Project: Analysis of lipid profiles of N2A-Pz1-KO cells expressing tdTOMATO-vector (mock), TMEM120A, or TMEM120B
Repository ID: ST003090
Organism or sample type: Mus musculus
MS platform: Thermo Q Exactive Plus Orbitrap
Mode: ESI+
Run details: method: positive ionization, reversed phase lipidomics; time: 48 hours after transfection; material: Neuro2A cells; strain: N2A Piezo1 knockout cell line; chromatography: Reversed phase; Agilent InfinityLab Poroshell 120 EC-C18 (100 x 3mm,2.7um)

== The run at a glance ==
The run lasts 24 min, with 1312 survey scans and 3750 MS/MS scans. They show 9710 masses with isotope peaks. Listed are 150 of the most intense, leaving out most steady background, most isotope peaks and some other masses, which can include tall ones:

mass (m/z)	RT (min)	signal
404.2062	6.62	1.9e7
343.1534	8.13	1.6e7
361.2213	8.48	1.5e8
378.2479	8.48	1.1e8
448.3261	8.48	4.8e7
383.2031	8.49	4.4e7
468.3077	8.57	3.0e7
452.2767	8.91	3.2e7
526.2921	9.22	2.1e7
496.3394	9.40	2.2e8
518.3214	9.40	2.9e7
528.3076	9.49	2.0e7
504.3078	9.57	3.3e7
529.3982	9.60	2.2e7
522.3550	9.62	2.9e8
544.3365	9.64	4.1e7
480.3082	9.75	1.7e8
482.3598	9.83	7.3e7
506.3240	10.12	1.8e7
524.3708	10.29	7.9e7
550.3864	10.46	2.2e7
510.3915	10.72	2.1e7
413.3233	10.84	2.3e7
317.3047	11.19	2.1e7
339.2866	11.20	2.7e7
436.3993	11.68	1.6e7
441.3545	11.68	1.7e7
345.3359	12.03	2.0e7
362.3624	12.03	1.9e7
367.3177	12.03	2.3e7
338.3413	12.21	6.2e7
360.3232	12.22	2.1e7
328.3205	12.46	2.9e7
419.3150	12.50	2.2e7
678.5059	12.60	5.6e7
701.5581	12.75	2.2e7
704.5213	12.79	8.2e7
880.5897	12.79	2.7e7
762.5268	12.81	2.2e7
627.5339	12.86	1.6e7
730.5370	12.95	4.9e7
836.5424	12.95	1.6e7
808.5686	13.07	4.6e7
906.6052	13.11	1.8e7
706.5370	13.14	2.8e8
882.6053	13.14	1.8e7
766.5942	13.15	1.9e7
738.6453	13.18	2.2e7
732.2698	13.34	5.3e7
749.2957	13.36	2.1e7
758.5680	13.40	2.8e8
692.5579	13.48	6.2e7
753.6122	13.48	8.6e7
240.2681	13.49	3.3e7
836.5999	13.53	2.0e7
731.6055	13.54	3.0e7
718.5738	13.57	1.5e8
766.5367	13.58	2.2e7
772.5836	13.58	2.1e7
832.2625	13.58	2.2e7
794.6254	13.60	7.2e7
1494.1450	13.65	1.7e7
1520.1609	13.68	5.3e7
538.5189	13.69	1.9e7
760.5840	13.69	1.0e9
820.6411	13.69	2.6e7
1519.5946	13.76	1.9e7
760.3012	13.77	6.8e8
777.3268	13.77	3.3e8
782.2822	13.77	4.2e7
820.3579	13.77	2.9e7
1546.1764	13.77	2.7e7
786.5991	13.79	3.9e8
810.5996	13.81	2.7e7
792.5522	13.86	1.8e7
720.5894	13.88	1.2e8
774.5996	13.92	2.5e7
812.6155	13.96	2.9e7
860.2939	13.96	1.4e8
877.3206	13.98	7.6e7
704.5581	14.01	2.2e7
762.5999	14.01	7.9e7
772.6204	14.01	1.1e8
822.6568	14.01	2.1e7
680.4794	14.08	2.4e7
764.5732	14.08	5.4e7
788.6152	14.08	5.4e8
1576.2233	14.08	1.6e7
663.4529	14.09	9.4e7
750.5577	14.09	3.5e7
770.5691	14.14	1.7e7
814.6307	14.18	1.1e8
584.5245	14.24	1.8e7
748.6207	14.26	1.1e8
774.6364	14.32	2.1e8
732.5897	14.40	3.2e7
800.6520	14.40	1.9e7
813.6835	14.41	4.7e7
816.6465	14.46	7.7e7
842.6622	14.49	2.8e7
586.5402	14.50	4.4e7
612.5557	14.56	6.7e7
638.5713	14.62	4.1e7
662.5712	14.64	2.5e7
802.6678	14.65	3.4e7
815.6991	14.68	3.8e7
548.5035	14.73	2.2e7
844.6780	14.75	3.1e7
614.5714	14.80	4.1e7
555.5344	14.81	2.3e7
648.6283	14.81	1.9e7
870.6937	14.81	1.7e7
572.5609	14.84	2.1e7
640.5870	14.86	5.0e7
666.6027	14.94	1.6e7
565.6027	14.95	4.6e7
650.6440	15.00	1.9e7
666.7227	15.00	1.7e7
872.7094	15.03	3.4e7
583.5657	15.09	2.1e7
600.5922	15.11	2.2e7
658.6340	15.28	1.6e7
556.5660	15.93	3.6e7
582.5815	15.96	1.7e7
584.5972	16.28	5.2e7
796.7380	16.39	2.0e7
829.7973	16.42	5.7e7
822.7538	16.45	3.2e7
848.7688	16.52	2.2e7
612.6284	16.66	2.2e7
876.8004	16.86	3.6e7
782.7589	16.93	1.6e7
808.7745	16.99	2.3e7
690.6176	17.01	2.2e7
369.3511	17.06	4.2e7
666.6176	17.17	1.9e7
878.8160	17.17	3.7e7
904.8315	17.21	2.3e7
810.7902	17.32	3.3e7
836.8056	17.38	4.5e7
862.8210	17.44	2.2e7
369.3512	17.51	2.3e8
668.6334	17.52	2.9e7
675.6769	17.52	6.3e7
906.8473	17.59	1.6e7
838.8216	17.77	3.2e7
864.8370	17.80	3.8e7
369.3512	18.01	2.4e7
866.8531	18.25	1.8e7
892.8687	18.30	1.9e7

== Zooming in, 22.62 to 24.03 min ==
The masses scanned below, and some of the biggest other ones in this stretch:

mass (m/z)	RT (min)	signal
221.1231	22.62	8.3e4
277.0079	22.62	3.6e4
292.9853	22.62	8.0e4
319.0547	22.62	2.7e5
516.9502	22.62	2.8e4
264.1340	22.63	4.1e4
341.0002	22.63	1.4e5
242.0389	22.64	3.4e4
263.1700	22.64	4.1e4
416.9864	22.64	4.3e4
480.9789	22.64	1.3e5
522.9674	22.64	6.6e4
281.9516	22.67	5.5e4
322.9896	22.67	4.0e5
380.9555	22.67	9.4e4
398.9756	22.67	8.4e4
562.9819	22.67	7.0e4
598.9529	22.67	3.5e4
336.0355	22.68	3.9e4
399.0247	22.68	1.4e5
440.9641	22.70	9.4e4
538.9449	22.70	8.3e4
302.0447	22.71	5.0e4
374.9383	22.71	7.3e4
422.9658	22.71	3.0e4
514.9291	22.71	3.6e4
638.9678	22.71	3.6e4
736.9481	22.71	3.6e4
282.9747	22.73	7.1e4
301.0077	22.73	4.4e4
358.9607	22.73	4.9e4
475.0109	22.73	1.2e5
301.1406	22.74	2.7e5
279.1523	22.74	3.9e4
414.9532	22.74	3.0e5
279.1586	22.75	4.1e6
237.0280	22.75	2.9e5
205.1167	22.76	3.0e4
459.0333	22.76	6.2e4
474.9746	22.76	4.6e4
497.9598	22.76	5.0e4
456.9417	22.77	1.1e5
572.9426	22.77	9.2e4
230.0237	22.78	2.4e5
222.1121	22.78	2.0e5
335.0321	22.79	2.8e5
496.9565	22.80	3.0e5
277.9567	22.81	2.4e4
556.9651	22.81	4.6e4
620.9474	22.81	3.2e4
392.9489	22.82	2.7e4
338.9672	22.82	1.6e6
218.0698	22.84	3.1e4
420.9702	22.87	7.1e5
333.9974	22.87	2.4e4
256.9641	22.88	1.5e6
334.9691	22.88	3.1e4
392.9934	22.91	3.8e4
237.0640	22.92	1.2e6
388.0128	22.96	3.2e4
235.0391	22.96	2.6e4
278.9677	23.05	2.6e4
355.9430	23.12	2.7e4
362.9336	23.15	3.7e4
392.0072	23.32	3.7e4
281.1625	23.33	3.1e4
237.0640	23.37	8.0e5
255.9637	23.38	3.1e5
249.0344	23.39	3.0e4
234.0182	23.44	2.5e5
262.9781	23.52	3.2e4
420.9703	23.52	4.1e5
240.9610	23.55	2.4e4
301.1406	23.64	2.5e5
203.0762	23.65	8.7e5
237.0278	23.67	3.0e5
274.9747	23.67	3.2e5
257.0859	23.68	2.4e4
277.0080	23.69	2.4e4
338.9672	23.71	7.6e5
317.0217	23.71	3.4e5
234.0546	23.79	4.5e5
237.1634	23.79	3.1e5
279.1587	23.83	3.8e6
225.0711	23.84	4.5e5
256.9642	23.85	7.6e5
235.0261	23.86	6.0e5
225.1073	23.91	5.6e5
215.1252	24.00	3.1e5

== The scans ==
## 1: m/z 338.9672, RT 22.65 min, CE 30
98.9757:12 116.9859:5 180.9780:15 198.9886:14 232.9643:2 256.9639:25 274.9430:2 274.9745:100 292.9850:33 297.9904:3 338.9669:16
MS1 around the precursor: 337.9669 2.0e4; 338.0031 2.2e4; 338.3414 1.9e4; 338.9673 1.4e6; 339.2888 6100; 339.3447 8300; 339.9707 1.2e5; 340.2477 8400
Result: Likely inorganic or metal-containing ion.

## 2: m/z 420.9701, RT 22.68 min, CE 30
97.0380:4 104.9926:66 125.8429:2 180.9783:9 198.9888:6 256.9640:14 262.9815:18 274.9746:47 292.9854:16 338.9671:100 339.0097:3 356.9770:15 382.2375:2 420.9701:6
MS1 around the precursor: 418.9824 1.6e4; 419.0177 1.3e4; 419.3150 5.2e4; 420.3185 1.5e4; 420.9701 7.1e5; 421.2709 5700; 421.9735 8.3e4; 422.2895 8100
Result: Likely inorganic or metal-containing ion.

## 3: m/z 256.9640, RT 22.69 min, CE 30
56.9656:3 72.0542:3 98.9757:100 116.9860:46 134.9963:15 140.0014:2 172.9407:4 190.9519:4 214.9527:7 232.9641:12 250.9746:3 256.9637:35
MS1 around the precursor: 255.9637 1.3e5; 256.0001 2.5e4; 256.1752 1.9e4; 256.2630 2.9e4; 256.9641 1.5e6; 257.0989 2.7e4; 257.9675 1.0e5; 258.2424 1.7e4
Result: Likely inorganic or metal-containing ion.

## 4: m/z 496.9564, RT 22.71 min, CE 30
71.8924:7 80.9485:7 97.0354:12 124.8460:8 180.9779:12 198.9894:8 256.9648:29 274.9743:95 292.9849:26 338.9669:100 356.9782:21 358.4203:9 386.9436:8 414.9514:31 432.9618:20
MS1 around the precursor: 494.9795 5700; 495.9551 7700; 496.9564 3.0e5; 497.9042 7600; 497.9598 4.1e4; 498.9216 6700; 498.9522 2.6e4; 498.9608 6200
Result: Likely inorganic or metal-containing ion.

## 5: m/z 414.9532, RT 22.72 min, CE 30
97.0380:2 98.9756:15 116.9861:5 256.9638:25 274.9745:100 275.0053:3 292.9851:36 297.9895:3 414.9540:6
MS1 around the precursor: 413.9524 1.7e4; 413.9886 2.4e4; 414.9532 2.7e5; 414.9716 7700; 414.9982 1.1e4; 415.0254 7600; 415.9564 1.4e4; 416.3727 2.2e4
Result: Likely inorganic or metal-containing ion.

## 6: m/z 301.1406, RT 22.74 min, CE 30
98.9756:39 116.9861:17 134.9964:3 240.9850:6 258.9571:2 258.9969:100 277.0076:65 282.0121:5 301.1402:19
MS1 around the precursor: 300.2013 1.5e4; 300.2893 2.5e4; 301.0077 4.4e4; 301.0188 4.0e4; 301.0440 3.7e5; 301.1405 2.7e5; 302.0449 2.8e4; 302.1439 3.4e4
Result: Composition C16H22NaO4+; not identified further. This ion alone may not settle the call. Some main peaks are unassigned, so the spectrum may be mixed. The spectrum may be mixed.

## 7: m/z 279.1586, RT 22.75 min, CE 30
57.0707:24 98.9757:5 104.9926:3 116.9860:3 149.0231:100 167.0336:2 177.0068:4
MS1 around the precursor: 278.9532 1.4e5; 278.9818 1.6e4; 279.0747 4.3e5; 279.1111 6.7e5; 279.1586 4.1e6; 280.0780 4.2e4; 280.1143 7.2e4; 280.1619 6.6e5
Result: [M+H]+ of C16H22O4; best candidate, uncertain: MEHP, CCCCC(CC)COC(=O)c1ccccc1C(=O)O. Class: Benzene and substituted derivatives.
Structure candidates for C16H22O4 [M+H]+, most likely first:
  MEHP, CCCCC(CC)COC(=O)c1ccccc1C(=O)O, p=0.54
  Dibutyl phthalate, CCCCOC(=O)c1ccccc1C(=O)OCCCC, p=0.08
  Octyl hydrogen phthalate, CCCCCCCCOC(=O)c1ccccc1C(=O)O, p=0.06
  Diisobutyl phthalate, CC(C)COC(=O)c1ccccc1C(=O)OCC(C)C, p=0.04
  other, p=0.28
Annotated peaks:
  57.0707: C4H9+
  149.0231: C8H5O3+

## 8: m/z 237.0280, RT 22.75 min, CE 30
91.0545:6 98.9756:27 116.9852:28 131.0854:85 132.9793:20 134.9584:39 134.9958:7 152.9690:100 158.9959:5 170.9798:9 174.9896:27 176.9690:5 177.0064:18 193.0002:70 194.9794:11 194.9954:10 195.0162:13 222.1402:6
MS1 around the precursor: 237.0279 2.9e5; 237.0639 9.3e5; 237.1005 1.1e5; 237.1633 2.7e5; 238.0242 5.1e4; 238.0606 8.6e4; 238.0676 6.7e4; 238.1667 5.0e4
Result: Formula: undetermined. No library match. The spectrum may be mixed.

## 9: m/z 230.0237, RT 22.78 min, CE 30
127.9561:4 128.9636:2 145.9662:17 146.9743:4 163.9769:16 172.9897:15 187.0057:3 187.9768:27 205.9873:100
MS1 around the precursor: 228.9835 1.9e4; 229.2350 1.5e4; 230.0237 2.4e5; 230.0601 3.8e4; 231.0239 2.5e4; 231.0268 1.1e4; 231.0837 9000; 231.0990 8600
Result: Likely inorganic or metal-containing ion.

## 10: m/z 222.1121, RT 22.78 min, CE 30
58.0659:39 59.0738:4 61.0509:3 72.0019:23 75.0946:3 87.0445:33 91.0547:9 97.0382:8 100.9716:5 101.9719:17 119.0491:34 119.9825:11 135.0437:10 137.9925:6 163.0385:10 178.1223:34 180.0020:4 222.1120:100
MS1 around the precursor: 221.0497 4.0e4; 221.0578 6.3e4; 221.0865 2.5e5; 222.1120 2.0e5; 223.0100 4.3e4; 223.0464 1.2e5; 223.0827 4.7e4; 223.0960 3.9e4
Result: Composition C12H16NO3+; not identified further. This scan alone may not settle the call.
Annotated peaks:
  58.0659: C3H8N+
  87.0445: C4H7O2+
  91.0547: C7H7+
  119.0491: C8H7O+
  135.0437: C8H7O2+
  163.0385: C9H7O3+
  178.1223: C11H16NO+
  222.1120: precursor

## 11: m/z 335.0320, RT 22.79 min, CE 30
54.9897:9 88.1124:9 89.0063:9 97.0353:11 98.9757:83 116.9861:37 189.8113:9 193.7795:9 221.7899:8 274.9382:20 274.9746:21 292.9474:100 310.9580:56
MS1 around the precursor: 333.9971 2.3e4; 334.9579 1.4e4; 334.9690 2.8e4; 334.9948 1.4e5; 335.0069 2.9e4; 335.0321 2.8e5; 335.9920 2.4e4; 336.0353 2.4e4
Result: Likely inorganic or metal-containing ion.

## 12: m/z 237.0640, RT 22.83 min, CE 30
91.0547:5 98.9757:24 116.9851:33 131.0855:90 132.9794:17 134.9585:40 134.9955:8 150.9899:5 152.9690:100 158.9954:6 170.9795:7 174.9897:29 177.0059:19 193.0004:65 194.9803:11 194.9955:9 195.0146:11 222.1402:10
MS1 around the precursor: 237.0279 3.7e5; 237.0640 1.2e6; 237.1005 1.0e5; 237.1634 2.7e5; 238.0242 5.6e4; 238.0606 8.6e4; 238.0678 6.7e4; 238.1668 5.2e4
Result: Small ions: 91.0547 C7H7+. Formula: undetermined. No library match.

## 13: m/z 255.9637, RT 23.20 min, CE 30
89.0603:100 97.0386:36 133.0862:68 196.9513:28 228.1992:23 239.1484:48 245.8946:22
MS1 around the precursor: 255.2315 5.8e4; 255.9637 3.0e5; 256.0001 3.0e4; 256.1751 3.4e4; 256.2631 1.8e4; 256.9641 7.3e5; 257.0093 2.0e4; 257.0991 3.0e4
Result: Formula: undetermined. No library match.

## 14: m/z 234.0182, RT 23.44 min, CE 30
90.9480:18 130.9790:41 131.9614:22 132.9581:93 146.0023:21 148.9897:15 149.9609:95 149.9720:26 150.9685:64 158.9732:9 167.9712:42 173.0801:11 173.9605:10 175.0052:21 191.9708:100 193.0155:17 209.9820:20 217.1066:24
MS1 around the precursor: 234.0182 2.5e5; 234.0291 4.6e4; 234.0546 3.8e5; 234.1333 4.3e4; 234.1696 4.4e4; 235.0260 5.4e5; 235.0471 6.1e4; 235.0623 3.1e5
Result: Likely inorganic or metal-containing ion. The spectrum may be mixed.

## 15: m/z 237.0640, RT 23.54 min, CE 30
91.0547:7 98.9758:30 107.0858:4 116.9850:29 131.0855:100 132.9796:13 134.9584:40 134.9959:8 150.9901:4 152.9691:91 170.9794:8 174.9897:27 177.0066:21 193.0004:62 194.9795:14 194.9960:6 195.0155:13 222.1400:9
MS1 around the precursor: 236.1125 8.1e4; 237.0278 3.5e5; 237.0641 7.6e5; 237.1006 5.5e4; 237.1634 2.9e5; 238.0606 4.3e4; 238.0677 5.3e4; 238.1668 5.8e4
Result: Small ions: 91.0547 C7H7+. Formula: undetermined. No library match. The spectrum may be mixed.

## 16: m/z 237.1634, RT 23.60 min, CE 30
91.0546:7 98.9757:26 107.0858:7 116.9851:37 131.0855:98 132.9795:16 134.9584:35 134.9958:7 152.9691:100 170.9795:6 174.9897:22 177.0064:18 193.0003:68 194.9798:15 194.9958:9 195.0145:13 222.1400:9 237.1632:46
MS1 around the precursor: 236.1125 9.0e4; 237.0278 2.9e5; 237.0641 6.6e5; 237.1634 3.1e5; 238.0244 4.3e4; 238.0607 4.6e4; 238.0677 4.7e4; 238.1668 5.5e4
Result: Ion formula probably C18H21+. This spectrum alone may not be enough to confirm it. Some main peaks are unassigned, so the spectrum may be mixed. The spectrum may be mixed.

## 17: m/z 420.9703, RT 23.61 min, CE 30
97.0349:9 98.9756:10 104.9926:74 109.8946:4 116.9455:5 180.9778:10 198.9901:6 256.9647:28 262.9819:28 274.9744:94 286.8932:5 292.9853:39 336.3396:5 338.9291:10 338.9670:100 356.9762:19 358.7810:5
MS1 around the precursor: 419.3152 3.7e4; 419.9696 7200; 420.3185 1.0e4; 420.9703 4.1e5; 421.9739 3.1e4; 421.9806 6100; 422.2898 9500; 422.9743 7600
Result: Likely inorganic or metal-containing ion.

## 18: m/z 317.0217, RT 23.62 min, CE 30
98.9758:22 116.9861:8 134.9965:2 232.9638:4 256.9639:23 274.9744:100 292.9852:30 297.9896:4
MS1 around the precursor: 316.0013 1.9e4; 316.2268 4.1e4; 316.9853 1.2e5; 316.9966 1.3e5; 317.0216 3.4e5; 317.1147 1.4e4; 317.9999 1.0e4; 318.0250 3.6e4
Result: Likely inorganic or metal-containing ion.

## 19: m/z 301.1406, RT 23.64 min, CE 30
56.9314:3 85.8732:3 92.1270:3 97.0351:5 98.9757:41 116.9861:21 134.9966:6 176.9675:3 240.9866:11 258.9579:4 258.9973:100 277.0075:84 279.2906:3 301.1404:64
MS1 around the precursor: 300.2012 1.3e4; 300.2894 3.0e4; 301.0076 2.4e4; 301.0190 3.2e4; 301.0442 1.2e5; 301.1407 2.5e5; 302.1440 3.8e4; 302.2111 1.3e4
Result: Composition C16H22NaO4+; not identified further. This ion alone may not settle the call. Some main peaks are unassigned, so the spectrum may be mixed.

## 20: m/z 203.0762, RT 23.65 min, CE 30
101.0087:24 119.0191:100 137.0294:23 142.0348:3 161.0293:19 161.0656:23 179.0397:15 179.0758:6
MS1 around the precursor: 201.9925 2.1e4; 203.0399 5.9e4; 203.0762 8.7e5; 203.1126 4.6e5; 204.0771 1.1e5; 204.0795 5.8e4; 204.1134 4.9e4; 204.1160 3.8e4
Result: Probably not a sample metabolite as such: magnesium adduct ion, MgC7H15O5+.

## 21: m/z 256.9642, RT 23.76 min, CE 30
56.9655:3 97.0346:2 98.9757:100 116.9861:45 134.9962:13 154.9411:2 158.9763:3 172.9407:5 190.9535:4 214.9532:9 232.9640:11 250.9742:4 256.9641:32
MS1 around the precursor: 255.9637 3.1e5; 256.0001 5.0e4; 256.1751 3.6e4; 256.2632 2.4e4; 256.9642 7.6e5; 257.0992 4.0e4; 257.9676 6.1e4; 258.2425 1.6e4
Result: Likely inorganic or metal-containing ion.

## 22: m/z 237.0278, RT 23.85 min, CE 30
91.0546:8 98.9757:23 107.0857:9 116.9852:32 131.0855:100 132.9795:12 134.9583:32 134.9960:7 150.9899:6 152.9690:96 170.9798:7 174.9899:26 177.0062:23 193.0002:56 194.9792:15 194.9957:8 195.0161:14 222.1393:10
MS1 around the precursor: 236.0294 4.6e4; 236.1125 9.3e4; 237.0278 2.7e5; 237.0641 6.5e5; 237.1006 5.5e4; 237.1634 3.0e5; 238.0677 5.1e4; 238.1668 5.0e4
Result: Formula: undetermined. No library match. The spectrum may be mixed.

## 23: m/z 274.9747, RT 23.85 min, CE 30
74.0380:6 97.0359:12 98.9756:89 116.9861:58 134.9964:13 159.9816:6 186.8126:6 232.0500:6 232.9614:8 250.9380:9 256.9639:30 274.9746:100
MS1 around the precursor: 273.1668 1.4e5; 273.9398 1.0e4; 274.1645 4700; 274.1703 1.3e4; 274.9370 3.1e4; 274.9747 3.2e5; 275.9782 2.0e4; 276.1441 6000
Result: Likely inorganic or metal-containing ion.

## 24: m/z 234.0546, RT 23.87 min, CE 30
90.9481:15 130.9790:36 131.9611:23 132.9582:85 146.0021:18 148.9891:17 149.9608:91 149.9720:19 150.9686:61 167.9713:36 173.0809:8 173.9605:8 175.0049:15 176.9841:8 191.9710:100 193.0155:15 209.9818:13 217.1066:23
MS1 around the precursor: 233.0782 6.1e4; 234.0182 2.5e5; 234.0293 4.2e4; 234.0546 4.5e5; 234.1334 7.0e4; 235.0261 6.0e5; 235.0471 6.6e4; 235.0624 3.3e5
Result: Probably not a sample metabolite as such: iron adduct ion, FeC8H18O4+. The spectrum may be mixed.

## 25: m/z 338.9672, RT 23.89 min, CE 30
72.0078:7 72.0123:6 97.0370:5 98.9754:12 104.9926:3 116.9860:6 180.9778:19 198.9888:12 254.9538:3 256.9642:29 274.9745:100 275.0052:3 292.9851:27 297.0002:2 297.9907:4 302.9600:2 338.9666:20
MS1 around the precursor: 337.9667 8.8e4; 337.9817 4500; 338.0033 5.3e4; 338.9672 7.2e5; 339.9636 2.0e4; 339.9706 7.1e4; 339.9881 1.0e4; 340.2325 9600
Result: Likely inorganic or metal-containing ion.

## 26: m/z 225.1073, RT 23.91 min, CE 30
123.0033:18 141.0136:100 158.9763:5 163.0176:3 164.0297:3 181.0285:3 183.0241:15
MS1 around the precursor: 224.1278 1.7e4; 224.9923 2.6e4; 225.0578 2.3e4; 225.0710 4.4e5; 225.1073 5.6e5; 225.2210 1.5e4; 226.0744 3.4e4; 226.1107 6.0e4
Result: Formula candidates: C9H22O2PS+, score 0.08. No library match. The spectrum may be mixed.

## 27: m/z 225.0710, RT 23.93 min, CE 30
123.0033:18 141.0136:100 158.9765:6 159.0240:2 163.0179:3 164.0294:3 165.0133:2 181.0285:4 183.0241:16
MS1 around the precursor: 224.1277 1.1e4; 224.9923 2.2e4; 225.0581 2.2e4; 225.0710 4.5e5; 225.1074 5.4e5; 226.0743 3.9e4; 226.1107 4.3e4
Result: Formula candidates: C8H18O3PS+, score 0.12. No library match. The spectrum may be mixed.

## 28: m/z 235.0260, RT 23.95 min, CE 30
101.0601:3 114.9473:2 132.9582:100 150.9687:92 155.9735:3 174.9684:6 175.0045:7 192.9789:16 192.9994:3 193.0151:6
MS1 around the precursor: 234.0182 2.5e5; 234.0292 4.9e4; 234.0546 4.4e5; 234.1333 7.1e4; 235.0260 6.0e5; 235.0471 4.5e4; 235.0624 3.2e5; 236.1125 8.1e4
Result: Likely inorganic or metal-containing ion.

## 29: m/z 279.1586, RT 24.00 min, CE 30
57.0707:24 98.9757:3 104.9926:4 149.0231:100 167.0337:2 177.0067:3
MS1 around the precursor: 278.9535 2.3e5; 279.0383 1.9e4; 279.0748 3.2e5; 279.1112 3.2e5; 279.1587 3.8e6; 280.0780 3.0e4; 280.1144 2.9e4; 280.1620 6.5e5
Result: [M+H]+ of C16H22O4; best candidate, uncertain: MEHP, CCCCC(CC)COC(=O)c1ccccc1C(=O)O. Class: Benzene and substituted derivatives.
Structure candidates for C16H22O4 [M+H]+, most likely first:
  MEHP, CCCCC(CC)COC(=O)c1ccccc1C(=O)O, p=0.54
  Dibutyl phthalate, CCCCOC(=O)c1ccccc1C(=O)OCCCC, p=0.08
  Octyl hydrogen phthalate, CCCCCCCCOC(=O)c1ccccc1C(=O)O, p=0.06
  Diisobutyl phthalate, CC(C)COC(=O)c1ccccc1C(=O)OCC(C)C, p=0.04
  other, p=0.28
Annotated peaks:
  57.0707: C4H9+
  149.0231: C8H5O3+

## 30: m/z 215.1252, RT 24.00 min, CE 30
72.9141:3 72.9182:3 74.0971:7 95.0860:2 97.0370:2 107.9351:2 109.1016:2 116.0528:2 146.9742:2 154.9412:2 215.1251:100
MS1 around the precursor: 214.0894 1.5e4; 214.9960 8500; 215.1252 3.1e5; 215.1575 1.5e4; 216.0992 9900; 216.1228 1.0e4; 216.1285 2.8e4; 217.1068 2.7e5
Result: Formula: undetermined. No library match.

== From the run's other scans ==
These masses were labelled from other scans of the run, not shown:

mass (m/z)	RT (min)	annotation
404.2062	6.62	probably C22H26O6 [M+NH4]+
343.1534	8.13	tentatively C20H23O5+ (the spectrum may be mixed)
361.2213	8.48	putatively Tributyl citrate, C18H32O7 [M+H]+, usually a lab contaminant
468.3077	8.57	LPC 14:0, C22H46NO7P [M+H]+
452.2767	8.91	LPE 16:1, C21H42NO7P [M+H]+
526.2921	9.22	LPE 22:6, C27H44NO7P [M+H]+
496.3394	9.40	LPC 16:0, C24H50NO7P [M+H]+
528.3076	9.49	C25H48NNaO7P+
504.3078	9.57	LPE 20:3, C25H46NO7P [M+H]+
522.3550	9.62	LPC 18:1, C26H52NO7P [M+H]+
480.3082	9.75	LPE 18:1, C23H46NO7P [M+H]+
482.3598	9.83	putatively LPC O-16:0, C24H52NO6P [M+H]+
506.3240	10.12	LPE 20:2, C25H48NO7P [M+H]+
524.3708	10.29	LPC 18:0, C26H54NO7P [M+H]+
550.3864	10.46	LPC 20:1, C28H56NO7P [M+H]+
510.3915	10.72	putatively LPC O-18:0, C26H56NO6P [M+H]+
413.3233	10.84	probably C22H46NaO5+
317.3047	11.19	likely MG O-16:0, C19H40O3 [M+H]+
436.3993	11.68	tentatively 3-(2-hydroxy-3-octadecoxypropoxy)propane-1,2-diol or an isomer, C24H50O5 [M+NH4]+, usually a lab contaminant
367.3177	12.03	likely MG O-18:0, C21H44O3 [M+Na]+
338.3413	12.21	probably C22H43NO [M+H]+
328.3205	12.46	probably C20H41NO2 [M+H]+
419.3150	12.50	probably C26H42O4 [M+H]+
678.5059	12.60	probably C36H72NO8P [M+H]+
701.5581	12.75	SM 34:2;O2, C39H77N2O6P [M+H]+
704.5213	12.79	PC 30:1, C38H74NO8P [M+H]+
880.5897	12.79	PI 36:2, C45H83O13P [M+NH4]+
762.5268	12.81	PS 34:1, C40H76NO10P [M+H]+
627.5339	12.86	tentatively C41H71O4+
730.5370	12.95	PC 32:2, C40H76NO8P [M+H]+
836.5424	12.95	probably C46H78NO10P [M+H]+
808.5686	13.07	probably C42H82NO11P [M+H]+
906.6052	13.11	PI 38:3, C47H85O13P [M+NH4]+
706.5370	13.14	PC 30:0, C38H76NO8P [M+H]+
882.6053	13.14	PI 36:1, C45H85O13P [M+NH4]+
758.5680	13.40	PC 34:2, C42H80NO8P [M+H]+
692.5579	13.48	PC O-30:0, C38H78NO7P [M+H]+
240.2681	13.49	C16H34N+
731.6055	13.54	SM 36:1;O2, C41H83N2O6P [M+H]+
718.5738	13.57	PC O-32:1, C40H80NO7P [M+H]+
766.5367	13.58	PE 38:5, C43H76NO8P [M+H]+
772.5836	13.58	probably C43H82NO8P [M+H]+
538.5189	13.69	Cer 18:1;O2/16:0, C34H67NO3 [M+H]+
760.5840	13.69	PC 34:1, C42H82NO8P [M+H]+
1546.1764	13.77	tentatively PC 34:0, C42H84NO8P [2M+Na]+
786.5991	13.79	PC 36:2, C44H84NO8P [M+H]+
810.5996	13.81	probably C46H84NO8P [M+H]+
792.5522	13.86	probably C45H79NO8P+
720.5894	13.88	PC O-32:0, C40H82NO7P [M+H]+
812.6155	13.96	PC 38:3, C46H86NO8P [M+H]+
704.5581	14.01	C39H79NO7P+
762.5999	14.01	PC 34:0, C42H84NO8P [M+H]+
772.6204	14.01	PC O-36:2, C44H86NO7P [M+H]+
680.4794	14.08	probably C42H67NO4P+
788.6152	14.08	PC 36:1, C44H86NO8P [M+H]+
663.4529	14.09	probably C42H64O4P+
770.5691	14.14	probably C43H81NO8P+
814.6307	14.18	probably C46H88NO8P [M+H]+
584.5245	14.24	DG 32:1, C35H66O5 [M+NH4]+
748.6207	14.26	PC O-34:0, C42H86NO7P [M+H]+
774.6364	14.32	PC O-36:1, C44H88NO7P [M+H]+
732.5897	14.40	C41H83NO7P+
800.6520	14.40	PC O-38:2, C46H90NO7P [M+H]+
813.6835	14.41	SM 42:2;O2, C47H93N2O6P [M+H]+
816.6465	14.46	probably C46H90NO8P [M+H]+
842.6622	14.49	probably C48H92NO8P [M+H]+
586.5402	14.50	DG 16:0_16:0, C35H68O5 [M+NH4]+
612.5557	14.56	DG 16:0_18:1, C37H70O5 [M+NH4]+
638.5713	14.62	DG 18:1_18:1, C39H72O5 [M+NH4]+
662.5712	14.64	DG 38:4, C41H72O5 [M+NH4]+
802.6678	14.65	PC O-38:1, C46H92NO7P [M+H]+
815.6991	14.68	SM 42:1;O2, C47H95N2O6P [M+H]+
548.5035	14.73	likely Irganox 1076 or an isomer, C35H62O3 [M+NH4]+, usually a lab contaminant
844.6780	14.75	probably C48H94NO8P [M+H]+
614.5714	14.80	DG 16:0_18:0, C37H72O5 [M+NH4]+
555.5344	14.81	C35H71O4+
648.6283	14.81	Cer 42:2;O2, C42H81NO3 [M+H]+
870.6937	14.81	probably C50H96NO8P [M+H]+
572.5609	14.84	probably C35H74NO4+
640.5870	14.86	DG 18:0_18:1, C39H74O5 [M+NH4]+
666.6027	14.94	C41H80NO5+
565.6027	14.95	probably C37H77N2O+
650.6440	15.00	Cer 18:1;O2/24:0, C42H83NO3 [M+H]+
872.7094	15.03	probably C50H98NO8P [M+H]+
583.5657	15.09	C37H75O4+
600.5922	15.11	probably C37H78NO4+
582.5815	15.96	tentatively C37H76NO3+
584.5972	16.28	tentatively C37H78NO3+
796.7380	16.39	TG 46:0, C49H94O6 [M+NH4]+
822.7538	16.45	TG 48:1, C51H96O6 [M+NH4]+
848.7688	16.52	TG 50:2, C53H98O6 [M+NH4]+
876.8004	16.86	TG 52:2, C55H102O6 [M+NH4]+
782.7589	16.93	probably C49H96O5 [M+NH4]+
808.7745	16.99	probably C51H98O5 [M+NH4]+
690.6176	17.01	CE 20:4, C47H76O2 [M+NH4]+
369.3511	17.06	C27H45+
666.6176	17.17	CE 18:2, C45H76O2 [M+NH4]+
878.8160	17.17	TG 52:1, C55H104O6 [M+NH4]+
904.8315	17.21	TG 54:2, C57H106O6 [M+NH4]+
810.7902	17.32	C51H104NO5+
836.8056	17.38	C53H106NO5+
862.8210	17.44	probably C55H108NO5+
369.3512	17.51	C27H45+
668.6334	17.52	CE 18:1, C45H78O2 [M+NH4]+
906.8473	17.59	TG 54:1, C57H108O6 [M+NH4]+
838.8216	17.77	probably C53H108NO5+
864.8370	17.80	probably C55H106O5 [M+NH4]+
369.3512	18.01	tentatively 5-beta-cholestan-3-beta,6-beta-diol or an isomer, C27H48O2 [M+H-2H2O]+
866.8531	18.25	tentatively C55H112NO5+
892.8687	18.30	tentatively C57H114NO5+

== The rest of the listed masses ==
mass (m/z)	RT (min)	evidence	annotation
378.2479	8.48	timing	probably [M+NH4]+ of the molecule that gives 361.2213 (putatively Tributyl citrate), usually a lab contaminant
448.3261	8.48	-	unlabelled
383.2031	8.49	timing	probably [M+Na]+ of the molecule that gives 361.2213 (putatively Tributyl citrate), usually a lab contaminant
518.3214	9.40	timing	probably [M+Na]+ of the molecule that gives 496.3394 (LPC 16:0)
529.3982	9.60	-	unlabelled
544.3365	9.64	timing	probably [M+Na]+ of the molecule that gives 522.3550 (LPC 18:1)
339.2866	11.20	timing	probably [M+Na]+ of the molecule that gives 317.3047 (likely MG O-16:0)
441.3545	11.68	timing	probably [M+Na]+ of the molecule that gives 436.3993 (C24H50O5), usually a lab contaminant
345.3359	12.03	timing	probably [M+H]+ of the molecule that gives 367.3177 (likely MG O-18:0)
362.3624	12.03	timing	probably [M+NH4]+ of the molecule that gives 367.3177 (likely MG O-18:0)
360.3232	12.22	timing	probably [M+Na]+ of the molecule that gives 338.3413 (C22H43NO)
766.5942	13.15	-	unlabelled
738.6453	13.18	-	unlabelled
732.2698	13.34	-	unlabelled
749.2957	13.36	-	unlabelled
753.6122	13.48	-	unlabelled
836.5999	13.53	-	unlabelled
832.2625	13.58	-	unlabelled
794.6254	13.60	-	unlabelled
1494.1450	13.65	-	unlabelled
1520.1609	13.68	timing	probably [2M+H]+ of the molecule that gives 760.5840 (PC 34:1)
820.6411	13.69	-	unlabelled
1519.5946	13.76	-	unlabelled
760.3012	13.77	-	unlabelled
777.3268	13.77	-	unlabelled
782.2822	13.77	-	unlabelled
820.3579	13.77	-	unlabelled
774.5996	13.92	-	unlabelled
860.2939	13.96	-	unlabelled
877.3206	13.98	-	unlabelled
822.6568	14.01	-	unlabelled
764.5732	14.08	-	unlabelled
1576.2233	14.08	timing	probably [2M+H]+ of the molecule that gives 788.6152 (PC 36:1)
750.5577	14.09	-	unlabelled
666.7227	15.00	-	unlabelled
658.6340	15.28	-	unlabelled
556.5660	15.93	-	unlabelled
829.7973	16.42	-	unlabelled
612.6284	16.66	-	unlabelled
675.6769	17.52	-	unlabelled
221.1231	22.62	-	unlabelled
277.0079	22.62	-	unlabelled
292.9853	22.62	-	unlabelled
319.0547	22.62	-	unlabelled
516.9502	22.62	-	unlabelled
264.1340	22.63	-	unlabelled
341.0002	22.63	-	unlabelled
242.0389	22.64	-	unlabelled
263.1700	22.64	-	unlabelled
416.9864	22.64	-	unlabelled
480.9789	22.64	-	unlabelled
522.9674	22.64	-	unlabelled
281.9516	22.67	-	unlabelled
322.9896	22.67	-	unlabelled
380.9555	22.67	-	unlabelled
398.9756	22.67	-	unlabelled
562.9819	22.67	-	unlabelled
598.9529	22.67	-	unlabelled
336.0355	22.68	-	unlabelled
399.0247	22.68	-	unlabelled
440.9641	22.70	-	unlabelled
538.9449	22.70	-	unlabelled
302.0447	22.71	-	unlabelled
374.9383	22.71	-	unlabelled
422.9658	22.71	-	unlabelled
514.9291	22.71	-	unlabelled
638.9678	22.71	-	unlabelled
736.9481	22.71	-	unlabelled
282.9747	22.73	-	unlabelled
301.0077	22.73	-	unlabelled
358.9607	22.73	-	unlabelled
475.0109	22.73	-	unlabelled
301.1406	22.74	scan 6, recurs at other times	probably C16H22NaO4+ (the spectrum may be mixed) (perhaps background, or a peak's tail)
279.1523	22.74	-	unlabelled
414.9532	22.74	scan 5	probably an inorganic or metal-containing ion
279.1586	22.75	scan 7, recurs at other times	tentatively MEHP, C16H22O4 [M+H]+, usually a lab contaminant (perhaps background, or a peak's tail)
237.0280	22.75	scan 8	unlabelled
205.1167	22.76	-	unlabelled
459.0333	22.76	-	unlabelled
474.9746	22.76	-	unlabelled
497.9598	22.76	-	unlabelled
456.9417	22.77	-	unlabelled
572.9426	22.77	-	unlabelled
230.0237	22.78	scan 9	probably an inorganic or metal-containing ion
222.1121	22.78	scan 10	probably C12H16NO3+
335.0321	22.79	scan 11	probably an inorganic or metal-containing ion
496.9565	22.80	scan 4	probably an inorganic or metal-containing ion
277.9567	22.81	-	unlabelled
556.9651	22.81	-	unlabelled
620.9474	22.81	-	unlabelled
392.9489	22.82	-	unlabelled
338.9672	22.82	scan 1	probably an inorganic or metal-containing ion
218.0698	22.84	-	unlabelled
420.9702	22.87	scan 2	probably an inorganic or metal-containing ion
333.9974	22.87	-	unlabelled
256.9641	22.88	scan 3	probably an inorganic or metal-containing ion
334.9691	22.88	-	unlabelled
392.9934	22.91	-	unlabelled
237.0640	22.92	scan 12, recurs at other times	unlabelled (perhaps background, or a peak's tail)
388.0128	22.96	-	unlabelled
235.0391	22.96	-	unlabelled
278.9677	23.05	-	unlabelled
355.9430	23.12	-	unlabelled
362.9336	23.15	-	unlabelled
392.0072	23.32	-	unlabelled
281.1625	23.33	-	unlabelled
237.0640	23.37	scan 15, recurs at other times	unlabelled (perhaps background, or a peak's tail)
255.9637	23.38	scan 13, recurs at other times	unlabelled (perhaps background, or a peak's tail)
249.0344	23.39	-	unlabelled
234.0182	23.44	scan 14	probably an inorganic or metal-containing ion
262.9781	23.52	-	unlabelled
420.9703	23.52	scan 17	probably an inorganic or metal-containing ion
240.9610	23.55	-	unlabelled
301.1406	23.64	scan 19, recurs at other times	probably C16H22NaO4+ (the spectrum may be mixed) (perhaps background, or a peak's tail)
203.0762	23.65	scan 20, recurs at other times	probably a magnesium adduct ion (perhaps background, or a peak's tail)
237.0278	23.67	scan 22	unlabelled
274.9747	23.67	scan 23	probably an inorganic or metal-containing ion
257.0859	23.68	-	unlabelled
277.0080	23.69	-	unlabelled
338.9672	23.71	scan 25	probably an inorganic or metal-containing ion
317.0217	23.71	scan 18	probably an inorganic or metal-containing ion
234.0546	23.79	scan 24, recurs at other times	probably an iron adduct ion (perhaps background, or a peak's tail)
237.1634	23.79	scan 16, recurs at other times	tentatively C18H21+ (the spectrum may be mixed) (perhaps background, or a peak's tail)
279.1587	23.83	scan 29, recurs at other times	tentatively MEHP, C16H22O4 [M+H]+, usually a lab contaminant (perhaps background, or a peak's tail)
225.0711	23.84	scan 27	unlabelled
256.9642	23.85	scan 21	probably an inorganic or metal-containing ion
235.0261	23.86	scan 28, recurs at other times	probably an inorganic or metal-containing ion (perhaps background, or a peak's tail)
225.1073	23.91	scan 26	unlabelled
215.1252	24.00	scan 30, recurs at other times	unlabelled (perhaps background, or a peak's tail)

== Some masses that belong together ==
- At 8.48 min, 3 masses probably come from one molecule, putatively Tributyl citrate (C18H32O7), usually a lab contaminant: 361.2213 [M+H]+, 383.2031 [M+Na]+ and 378.2479 [M+NH4]+.
- At 9.40 min, 2 masses probably come from one molecule, LPC 16:0 (C24H50NO7P): 496.3394 [M+H]+ and 518.3214 [M+Na]+.
- At 9.62 min, 2 masses probably come from one molecule, LPC 18:1 (C26H52NO7P): 522.3550 [M+H]+ and 544.3365 [M+Na]+.
- At 11.19 min, 2 masses probably come from one molecule, likely MG O-16:0 (C19H40O3): 317.3047 [M+H]+ and 339.2866 [M+Na]+.
- At 11.68 min, 2 masses probably come from one molecule, tentatively 3-(2-hydroxy-3-octadecoxypropoxy)propane-1,2-diol or an isomer (C24H50O5), usually a lab contaminant: 436.3993 [M+NH4]+ and 441.3545 [M+Na]+.
- At 12.03 min, 3 masses probably come from one molecule, likely MG O-18:0 (C21H44O3): 367.3177 [M+Na]+, 345.3359 [M+H]+ and 362.3624 [M+NH4]+.
- At 12.21 min, 2 masses probably come from one molecule, C22H43NO: 338.3413 [M+H]+ and 360.3232 [M+Na]+.
- At 13.69 min, 2 masses probably come from one molecule, PC 34:1 (C42H82NO8P): 760.5840 [M+H]+ and 1520.1609 [2M+H]+.
- At 14.08 min, 2 masses probably come from one molecule, PC 36:1 (C44H86NO8P): 788.6152 [M+H]+ and 1576.2233 [2M+H]+.